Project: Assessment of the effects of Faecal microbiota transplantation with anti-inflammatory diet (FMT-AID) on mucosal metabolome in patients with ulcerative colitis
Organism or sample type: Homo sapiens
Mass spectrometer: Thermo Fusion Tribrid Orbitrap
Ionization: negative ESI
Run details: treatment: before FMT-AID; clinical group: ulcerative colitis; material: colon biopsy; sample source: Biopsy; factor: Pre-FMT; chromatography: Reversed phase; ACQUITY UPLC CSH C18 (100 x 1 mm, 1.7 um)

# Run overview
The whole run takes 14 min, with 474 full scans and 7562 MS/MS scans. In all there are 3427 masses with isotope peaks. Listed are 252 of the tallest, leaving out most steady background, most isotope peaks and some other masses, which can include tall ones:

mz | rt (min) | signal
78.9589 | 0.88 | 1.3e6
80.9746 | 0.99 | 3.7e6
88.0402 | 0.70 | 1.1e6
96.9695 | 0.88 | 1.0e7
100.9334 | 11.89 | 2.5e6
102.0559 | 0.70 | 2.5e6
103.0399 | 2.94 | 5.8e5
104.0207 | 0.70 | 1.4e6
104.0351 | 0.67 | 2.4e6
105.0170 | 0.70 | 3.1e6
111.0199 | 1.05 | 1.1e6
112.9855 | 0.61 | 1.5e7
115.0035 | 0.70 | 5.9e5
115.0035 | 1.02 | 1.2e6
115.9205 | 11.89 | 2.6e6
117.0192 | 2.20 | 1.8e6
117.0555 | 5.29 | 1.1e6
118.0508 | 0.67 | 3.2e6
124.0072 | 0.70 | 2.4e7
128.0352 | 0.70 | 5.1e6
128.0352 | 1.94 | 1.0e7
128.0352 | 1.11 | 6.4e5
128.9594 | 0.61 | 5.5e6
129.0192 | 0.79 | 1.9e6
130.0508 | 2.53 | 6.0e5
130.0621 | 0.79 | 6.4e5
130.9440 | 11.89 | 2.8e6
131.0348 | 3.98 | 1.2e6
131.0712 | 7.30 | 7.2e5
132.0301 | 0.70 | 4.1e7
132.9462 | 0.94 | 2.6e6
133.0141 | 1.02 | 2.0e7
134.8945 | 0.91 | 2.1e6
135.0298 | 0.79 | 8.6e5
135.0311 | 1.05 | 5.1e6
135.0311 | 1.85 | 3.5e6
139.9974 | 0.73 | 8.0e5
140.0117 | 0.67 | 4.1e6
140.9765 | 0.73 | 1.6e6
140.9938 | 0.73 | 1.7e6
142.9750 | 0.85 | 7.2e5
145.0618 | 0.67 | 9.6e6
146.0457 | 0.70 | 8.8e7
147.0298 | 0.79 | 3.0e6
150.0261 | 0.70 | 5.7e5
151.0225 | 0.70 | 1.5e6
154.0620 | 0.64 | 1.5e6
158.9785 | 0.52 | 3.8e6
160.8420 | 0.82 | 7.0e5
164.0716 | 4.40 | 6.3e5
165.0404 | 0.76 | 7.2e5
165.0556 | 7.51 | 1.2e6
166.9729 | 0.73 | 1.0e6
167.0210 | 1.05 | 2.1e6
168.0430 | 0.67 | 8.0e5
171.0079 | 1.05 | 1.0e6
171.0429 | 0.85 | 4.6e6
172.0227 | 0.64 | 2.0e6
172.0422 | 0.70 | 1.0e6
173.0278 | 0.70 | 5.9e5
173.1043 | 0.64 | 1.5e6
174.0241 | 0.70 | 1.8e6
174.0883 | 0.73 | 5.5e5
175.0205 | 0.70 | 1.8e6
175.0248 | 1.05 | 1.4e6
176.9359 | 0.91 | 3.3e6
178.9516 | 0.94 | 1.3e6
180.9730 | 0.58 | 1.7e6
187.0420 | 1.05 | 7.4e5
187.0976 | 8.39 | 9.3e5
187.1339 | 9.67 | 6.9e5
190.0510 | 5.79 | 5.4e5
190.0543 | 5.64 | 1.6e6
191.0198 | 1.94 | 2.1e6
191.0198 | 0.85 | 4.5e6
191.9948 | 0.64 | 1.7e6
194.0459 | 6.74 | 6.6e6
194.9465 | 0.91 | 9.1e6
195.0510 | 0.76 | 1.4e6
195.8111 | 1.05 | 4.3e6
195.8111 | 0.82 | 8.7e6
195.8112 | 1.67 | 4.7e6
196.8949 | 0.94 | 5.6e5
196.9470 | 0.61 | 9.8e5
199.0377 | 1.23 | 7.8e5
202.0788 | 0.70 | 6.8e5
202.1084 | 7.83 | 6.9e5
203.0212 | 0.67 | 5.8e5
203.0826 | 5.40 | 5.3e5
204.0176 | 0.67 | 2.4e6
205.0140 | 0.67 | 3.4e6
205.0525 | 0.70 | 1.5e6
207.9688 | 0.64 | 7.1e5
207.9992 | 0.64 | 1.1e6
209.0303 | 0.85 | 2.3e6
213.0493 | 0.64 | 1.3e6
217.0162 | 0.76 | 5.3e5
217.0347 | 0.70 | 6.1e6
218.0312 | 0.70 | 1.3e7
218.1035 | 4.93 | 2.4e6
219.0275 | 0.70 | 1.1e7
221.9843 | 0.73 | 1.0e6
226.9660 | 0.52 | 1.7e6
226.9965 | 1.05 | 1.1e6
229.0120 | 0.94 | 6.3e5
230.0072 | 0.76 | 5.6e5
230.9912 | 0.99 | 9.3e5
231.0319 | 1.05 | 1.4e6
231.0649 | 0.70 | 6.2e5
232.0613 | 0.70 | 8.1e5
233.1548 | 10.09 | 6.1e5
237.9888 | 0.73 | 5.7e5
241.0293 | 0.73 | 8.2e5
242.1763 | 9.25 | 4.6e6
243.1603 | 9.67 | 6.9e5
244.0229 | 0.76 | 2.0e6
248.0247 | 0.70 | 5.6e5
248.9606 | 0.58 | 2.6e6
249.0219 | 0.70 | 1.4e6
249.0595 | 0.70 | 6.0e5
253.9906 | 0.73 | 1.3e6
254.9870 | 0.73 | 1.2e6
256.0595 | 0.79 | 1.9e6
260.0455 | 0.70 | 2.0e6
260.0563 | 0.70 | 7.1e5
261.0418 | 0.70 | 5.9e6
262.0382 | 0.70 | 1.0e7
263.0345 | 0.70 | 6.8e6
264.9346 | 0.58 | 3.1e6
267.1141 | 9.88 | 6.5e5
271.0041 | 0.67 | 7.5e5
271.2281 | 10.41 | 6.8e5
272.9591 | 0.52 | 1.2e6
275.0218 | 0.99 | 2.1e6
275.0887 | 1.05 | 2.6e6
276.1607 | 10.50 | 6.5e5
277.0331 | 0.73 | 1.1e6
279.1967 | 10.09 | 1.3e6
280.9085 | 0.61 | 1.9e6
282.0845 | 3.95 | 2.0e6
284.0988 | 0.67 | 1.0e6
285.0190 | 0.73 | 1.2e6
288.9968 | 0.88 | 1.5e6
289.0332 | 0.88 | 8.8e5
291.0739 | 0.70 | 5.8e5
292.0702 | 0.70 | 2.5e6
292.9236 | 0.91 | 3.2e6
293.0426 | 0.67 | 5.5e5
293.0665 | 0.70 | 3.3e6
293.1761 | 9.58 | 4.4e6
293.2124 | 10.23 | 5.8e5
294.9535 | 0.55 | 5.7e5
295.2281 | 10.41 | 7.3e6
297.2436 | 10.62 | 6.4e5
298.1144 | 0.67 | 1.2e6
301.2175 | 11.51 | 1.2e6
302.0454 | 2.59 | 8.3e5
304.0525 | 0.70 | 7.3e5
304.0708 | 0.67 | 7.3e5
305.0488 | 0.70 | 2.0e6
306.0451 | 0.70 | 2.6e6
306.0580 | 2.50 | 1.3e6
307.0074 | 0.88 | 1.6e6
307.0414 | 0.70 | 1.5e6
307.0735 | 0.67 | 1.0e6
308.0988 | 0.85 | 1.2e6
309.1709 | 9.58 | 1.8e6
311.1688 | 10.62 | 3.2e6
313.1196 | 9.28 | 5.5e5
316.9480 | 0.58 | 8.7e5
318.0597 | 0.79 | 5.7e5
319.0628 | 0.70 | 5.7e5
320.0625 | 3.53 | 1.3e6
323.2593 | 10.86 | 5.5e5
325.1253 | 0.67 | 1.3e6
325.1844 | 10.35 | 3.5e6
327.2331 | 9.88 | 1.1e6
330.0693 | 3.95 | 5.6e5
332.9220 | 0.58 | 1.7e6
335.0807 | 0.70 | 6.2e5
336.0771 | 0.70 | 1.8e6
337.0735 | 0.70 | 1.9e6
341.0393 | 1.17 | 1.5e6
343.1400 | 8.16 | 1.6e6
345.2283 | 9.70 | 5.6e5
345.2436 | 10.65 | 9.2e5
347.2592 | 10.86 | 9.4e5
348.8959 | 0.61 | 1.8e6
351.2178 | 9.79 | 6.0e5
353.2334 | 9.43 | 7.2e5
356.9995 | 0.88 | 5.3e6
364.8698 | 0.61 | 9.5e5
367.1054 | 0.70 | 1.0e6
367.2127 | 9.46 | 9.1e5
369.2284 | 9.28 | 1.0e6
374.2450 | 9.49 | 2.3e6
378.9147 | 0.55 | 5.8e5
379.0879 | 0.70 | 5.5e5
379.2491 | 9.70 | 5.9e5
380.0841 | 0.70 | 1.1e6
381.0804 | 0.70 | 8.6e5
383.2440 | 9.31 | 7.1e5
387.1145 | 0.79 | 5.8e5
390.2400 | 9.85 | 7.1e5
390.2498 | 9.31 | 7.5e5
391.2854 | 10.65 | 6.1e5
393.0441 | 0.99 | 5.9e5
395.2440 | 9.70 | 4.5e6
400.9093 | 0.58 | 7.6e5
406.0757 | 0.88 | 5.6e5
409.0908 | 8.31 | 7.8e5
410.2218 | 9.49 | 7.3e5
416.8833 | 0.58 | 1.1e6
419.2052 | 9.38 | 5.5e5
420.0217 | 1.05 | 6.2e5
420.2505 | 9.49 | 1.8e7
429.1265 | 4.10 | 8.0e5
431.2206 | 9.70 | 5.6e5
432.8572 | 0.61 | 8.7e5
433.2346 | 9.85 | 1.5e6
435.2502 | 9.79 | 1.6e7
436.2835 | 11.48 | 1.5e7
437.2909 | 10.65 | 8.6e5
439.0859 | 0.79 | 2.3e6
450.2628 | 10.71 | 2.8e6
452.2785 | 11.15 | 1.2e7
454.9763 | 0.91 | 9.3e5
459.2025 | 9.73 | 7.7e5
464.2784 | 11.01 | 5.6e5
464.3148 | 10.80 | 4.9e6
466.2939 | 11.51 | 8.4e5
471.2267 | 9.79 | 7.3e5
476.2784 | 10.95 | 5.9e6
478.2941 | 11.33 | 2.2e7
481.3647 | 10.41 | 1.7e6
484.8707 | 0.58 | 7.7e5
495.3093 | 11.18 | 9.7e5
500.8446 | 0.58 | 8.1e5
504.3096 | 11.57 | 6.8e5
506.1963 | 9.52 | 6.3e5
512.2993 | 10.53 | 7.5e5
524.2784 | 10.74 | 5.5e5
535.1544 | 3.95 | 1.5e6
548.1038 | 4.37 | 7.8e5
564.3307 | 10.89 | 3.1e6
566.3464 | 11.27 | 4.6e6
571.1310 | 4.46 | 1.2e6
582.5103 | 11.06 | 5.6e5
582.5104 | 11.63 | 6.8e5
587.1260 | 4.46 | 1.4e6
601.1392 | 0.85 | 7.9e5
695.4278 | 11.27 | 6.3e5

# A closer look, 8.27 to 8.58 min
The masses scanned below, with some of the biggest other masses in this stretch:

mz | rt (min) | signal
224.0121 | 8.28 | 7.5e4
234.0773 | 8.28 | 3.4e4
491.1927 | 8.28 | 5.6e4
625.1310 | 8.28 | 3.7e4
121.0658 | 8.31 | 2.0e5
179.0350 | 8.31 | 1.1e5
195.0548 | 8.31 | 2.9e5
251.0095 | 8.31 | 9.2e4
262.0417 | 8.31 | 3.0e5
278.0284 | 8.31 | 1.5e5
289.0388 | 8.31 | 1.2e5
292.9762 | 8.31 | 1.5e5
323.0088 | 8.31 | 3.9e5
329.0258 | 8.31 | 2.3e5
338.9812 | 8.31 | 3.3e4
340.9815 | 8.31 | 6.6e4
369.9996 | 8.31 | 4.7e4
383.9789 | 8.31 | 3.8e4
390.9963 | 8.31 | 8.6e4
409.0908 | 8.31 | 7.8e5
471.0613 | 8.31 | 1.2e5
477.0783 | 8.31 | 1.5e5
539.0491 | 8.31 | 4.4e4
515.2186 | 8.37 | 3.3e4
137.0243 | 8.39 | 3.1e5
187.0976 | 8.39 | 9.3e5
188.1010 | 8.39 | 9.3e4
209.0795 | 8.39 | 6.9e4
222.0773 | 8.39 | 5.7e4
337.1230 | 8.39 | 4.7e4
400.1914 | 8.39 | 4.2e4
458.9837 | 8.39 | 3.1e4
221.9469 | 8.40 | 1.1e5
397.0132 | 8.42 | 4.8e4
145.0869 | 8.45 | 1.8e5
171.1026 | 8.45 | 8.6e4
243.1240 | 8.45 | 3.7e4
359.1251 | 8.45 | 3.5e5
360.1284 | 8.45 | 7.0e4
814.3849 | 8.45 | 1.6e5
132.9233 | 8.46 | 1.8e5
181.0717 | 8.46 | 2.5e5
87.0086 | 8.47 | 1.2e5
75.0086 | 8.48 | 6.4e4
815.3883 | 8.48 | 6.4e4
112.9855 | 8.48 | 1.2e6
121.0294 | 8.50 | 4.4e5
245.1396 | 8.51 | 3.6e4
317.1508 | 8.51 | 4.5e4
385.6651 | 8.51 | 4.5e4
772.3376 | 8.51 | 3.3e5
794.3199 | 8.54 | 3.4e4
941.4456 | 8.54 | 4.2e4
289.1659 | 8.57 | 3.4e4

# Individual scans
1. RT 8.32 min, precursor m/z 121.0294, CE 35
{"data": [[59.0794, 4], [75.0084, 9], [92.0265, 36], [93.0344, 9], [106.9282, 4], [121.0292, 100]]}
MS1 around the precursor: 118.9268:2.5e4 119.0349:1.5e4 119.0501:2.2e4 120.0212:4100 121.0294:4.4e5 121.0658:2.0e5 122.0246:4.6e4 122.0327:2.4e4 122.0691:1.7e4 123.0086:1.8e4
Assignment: Tentatively 4-hydroxybenzaldehyde, O=Cc1ccc(O)cc1 or a related isomer (C7H6O2, [M-H]-). Estimated probability 0.64.
Peaks: 92.0265 C6H4O-• | 93.0344 C6H5O- (CO lost) | 121.0292 C7H5O2- precursor
Ranked candidates for C7H6O2 [M-H]-: 0.49 4-hydroxybenzaldehyde, O=Cc1ccc(O)cc1 | 0.18 3-Hydroxybenzaldehyde, O=Cc1cccc(O)c1 | 0.04 3-(hydroxymethylidene)cyclopenta-1,4-diene-1-carbaldehyde, O=CC1=CC(=CO)C=C1 | 0.29 something else

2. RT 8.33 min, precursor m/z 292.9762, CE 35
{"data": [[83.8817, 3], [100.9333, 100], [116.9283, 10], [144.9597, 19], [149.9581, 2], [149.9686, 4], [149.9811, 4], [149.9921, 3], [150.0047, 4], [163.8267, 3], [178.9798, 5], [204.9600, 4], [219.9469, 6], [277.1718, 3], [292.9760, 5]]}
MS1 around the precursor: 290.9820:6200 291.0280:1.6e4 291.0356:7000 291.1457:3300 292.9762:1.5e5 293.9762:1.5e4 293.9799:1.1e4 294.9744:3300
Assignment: Likely inorganic or metal-containing ion. Estimated probability 0.80.

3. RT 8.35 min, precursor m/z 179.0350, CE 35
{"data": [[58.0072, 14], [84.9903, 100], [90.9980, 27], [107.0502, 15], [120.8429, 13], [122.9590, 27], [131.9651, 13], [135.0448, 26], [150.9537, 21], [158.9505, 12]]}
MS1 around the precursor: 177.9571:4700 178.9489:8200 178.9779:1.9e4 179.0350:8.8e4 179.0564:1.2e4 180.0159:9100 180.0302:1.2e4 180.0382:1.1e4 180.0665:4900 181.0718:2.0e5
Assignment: Ion C9H7O4-, likely [M-H]- of C9H8O4; structure open. Some main peaks are unassigned, so the spectrum may be mixed.

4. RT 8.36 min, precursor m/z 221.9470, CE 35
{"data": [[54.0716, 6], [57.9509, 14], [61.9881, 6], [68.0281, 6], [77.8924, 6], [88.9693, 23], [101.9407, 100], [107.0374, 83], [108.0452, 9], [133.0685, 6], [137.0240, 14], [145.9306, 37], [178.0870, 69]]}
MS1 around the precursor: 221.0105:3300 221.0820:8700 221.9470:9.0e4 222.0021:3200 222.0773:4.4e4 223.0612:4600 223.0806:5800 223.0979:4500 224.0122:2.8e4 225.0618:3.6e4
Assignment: Likely inorganic or metal-containing ion. Estimated probability 0.80.

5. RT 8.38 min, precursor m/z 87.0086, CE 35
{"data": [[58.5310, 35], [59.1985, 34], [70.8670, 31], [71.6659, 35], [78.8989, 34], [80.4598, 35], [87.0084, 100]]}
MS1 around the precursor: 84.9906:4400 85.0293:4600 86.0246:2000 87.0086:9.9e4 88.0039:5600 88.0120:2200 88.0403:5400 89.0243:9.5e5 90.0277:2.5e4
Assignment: Ion formula C3H3O3-; adduct and structure open. May be an in-source fragment. Some main peaks are unassigned, so the spectrum may be mixed.

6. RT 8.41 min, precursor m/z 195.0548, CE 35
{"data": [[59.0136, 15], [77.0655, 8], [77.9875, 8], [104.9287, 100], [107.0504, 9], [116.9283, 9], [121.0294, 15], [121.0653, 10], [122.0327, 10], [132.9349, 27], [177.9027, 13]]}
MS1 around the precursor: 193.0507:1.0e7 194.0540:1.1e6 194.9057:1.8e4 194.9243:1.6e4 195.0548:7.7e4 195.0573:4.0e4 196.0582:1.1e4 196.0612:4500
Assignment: Unknown. The spectrum may be mixed.

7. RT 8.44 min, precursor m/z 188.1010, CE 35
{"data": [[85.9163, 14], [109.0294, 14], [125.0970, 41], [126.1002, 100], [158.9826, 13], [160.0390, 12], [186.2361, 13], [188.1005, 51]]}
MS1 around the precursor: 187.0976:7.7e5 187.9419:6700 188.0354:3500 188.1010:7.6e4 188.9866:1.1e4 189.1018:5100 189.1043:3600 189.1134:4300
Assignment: Ion formula C9H15O4-; adduct and structure open. What was isolated is the M+1 isotope of that ion.

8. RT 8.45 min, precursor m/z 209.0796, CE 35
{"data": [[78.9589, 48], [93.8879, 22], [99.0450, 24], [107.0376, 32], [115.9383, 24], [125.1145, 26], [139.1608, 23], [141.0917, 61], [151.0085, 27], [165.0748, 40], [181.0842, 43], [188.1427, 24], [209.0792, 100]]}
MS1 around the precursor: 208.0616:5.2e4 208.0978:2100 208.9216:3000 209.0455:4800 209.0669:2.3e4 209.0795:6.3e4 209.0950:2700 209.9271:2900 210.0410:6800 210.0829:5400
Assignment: Ion formula C9H14NaO4-; adduct and structure open. This ion alone may not settle the call. Some main peaks are unassigned, so the spectrum may be mixed.

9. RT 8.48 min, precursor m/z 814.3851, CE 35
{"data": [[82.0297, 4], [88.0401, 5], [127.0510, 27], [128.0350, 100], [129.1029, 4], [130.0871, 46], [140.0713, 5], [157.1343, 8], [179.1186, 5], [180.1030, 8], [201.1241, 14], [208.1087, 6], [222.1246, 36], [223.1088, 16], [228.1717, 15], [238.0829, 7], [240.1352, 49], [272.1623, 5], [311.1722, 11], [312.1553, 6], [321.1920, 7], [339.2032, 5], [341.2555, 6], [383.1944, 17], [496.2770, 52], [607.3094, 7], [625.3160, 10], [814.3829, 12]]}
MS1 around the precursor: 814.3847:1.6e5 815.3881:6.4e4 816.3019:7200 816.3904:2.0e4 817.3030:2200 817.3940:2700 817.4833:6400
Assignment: No confident match or formula.

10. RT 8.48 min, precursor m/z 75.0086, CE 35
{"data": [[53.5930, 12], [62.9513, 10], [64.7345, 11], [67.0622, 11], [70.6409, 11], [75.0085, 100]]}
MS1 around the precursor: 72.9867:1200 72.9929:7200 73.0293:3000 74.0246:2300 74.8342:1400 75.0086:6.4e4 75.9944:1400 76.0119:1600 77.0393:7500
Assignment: Ion formula C2H3O3-; adduct and structure open. May be an in-source fragment.

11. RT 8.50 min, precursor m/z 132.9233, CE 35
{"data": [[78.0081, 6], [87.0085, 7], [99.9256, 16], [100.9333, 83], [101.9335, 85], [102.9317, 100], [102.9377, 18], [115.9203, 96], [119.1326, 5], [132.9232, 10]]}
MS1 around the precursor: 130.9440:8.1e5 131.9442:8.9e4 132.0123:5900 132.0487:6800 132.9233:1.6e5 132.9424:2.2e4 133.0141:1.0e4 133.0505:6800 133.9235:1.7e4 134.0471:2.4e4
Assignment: Likely inorganic or metal-containing ion. Estimated probability 0.80.

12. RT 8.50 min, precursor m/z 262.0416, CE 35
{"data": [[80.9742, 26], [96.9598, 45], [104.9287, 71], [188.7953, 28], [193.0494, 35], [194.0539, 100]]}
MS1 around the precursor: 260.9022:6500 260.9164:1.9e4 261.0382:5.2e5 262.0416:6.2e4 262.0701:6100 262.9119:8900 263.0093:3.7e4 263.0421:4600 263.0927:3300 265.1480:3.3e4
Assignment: Likely inorganic or metal-containing ion. A better scan would help confirm this. Estimated probability 0.78.

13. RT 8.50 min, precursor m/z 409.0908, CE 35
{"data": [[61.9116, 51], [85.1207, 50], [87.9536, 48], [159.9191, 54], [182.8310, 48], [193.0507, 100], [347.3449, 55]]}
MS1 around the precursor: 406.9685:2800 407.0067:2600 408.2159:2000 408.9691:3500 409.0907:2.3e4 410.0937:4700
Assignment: Ion formula C20H18NaO8-; adduct and structure open. This ion alone may not settle the call. Some main peaks are unassigned, so the spectrum may be mixed.

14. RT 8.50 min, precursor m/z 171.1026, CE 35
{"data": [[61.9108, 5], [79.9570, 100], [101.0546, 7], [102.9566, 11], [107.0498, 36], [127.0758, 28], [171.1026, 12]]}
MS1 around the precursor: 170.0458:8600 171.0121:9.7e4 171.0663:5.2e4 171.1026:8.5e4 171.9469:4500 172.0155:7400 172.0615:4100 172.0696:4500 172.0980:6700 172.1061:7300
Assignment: Tentative composition C9H15O3-. The spectrum may be mixed.

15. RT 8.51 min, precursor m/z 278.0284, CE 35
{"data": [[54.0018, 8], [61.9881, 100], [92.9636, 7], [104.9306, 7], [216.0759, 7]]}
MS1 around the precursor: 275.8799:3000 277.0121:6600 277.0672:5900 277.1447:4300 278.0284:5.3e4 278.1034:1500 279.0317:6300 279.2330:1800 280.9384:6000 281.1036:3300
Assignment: Formula candidates: C5H13NO10P- 0.60.

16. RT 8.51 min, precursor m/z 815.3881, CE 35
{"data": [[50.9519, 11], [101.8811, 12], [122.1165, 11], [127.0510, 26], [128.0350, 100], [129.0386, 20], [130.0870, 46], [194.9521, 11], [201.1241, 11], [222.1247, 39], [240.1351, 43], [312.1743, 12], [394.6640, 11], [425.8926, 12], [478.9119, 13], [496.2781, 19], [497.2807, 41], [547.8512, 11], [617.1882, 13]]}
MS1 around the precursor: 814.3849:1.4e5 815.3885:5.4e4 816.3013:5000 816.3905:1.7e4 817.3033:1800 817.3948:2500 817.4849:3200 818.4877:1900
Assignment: Unassigned.

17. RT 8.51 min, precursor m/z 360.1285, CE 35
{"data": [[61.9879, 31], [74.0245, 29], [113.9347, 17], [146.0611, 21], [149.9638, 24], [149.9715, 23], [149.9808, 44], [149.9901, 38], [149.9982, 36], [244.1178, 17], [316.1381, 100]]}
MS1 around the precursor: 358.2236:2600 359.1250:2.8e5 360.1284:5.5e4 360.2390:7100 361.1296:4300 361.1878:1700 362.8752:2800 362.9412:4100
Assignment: Tentative composition C18H19N2O6-. What was isolated is the M+1 isotope of that ion.

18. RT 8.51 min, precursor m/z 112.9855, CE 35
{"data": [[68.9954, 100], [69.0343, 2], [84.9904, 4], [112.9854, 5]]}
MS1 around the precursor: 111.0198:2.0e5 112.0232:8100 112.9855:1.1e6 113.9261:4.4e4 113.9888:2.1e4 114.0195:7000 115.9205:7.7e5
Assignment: [M-H]- of C2HF3O2, probably Trifluoroacetic acid, O=C(O)C(F)(F)F. Estimated probability 0.81. Likely class: Carboxylic acids and derivatives.
Peaks: 68.9954 CF3- (CO2 lost) | 112.9854 C2F3O2- precursor
Ranked candidates for C2HF3O2 [M-H]-: 0.81 Trifluoroacetic acid, O=C(O)C(F)(F)F | 0.19 something else

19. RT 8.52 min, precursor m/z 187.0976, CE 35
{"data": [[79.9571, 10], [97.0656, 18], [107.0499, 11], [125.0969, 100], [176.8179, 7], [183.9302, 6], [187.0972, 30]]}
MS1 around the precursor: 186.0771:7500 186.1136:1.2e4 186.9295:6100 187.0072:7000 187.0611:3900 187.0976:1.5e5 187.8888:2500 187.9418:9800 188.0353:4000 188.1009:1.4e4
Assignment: [M-H]- of C9H16O4, probably Azelaic acid, O=C(O)CCCCCCCC(=O)O. Estimated probability 0.88. Likely class: Fatty Acyls.
Peaks: 97.0656 C6H9O- (C3H6O3 lost) | 107.0499 C7H7O- | 125.0969 C8H13O- (CH2O3 lost) | 187.0972 C9H15O4- precursor
Ranked candidates for C9H16O4 [M-H]-: 0.88 Azelaic acid, O=C(O)CCCCCCCC(=O)O | 0.12 something else

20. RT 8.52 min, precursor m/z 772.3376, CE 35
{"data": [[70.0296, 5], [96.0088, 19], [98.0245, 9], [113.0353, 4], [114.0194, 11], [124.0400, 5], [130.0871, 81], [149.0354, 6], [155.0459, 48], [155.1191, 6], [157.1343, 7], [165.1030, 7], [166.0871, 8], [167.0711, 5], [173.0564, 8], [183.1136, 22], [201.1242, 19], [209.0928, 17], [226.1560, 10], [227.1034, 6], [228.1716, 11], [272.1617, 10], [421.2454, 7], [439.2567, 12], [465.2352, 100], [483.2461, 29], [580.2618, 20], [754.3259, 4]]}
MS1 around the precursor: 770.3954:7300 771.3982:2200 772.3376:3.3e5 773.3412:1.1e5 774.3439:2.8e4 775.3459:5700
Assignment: Ion C32H50N7O15-, likely [M-H]- of C32H51N7O15; structure open. Estimated probability 0.77.
Peaks: 70.0296 C3H4NO- | 96.0088 C4H2NO2- | 98.0245 C4H4NO2- | 113.0353 C4H5N2O2- | 114.0194 C4H4NO3- | 124.0400 C6H6NO2- | 130.0871 C6H12NO2- | 149.0354 C7H5N2O2- | 155.0459 C6H7N2O3- | 155.1191 C8H15N2O- | 157.1343 C8H17N2O- | 165.1030 C9H13N2O- | 166.0871 C9H12NO2- | 167.0711 C9H11O3- | 173.0564 C6H9N2O4- | 183.1136 C9H15N2O2- | 201.1242 C9H17N2O3- | 209.0928 C10H13N2O3- | 226.1560 C11H20N3O2- | 227.1034 C10H15N2O4- | 228.1716 C11H22N3O2- | 421.2454 C21H33N4O5- | 465.2352 C22H33N4O7- | 580.2618 C26H38N5O10- | 754.3259 C32H48N7O14- (H2O lost)

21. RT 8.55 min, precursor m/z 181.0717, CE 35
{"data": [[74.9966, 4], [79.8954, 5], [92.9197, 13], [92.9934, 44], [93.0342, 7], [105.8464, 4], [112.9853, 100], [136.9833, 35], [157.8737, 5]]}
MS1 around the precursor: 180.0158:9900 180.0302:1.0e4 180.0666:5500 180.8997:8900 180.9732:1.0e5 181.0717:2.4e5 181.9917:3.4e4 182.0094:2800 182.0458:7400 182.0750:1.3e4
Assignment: Tentative composition C6H13O6-. Some main peaks are unassigned, so the spectrum may be mixed.

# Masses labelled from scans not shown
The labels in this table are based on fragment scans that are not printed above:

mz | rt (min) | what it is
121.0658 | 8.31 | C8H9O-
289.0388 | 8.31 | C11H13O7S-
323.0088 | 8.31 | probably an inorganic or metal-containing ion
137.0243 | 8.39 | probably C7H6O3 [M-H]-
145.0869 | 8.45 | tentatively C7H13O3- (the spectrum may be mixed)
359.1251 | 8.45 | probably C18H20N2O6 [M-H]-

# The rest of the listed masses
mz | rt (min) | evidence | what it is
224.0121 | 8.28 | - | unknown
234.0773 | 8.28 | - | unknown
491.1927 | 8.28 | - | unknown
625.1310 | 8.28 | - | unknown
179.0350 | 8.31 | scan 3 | probably C9H8O4 [M-H]- (the spectrum may be mixed)
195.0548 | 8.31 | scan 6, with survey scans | probably an isotope peak of 193.0507
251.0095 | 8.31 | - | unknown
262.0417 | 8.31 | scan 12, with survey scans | probably an isotope peak of 261.0383
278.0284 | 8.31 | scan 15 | unknown
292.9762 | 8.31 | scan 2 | probably an inorganic or metal-containing ion
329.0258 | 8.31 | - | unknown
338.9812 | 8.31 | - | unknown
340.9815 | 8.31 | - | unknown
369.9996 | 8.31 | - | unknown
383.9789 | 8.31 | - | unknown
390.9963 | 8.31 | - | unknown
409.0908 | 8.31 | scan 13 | probably C20H18NaO8- (the spectrum may be mixed)
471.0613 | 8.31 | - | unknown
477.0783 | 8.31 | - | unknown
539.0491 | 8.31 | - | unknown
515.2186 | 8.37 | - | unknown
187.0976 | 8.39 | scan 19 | likely Azelaic acid, C9H16O4 [M-H]-
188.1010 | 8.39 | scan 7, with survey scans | probably an isotope peak of 187.0976
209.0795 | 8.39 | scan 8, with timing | probably [M+Na-2H]- of the molecule that gives 187.0976 (likely Azelaic acid)
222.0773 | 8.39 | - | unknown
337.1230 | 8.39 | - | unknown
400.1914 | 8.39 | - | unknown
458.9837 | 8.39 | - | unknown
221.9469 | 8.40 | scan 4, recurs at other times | probably an inorganic or metal-containing ion (perhaps background, or a peak's tail)
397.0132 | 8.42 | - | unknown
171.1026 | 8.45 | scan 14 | tentatively C9H15O3- (the spectrum may be mixed)
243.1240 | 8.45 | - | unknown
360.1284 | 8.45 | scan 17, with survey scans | probably an isotope peak of 359.1251
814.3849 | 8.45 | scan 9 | unknown
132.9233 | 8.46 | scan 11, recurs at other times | probably an inorganic or metal-containing ion (perhaps background, or a peak's tail)
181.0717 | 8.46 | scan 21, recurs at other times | tentatively C6H13O6- (the spectrum may be mixed) (perhaps background, or a peak's tail)
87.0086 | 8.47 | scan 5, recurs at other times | probably C3H3O3- (the spectrum may be mixed) (perhaps background, or a peak's tail)
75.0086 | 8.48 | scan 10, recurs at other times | probably C2H3O3- (perhaps background, or a peak's tail)
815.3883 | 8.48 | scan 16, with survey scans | probably an isotope peak of 814.3849
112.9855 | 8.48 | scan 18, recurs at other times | likely Trifluoroacetic acid, C2HF3O2 [M-H]-, usually a lab contaminant (perhaps background, or a peak's tail)
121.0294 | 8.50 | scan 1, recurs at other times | tentatively 4-hydroxybenzaldehyde or an isomer, C7H6O2 [M-H]- (perhaps background, or a peak's tail)
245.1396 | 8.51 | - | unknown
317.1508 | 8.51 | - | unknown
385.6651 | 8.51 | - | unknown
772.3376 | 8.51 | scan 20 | probably C32H51N7O15 [M-H]-
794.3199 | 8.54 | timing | probably [M+Na-2H]- of the molecule that gives 772.3376 (C32H51N7O15)
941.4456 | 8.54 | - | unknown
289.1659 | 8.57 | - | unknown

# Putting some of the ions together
- At 8.39 min, 2 masses probably come from one molecule, likely Azelaic acid (C9H16O4): 187.0976 [M-H]- and 209.0795 [M+Na-2H]-.
- At 8.51 min, 2 masses probably come from one molecule, C32H51N7O15: 772.3376 [M-H]- and 794.3199 [M+Na-2H]-.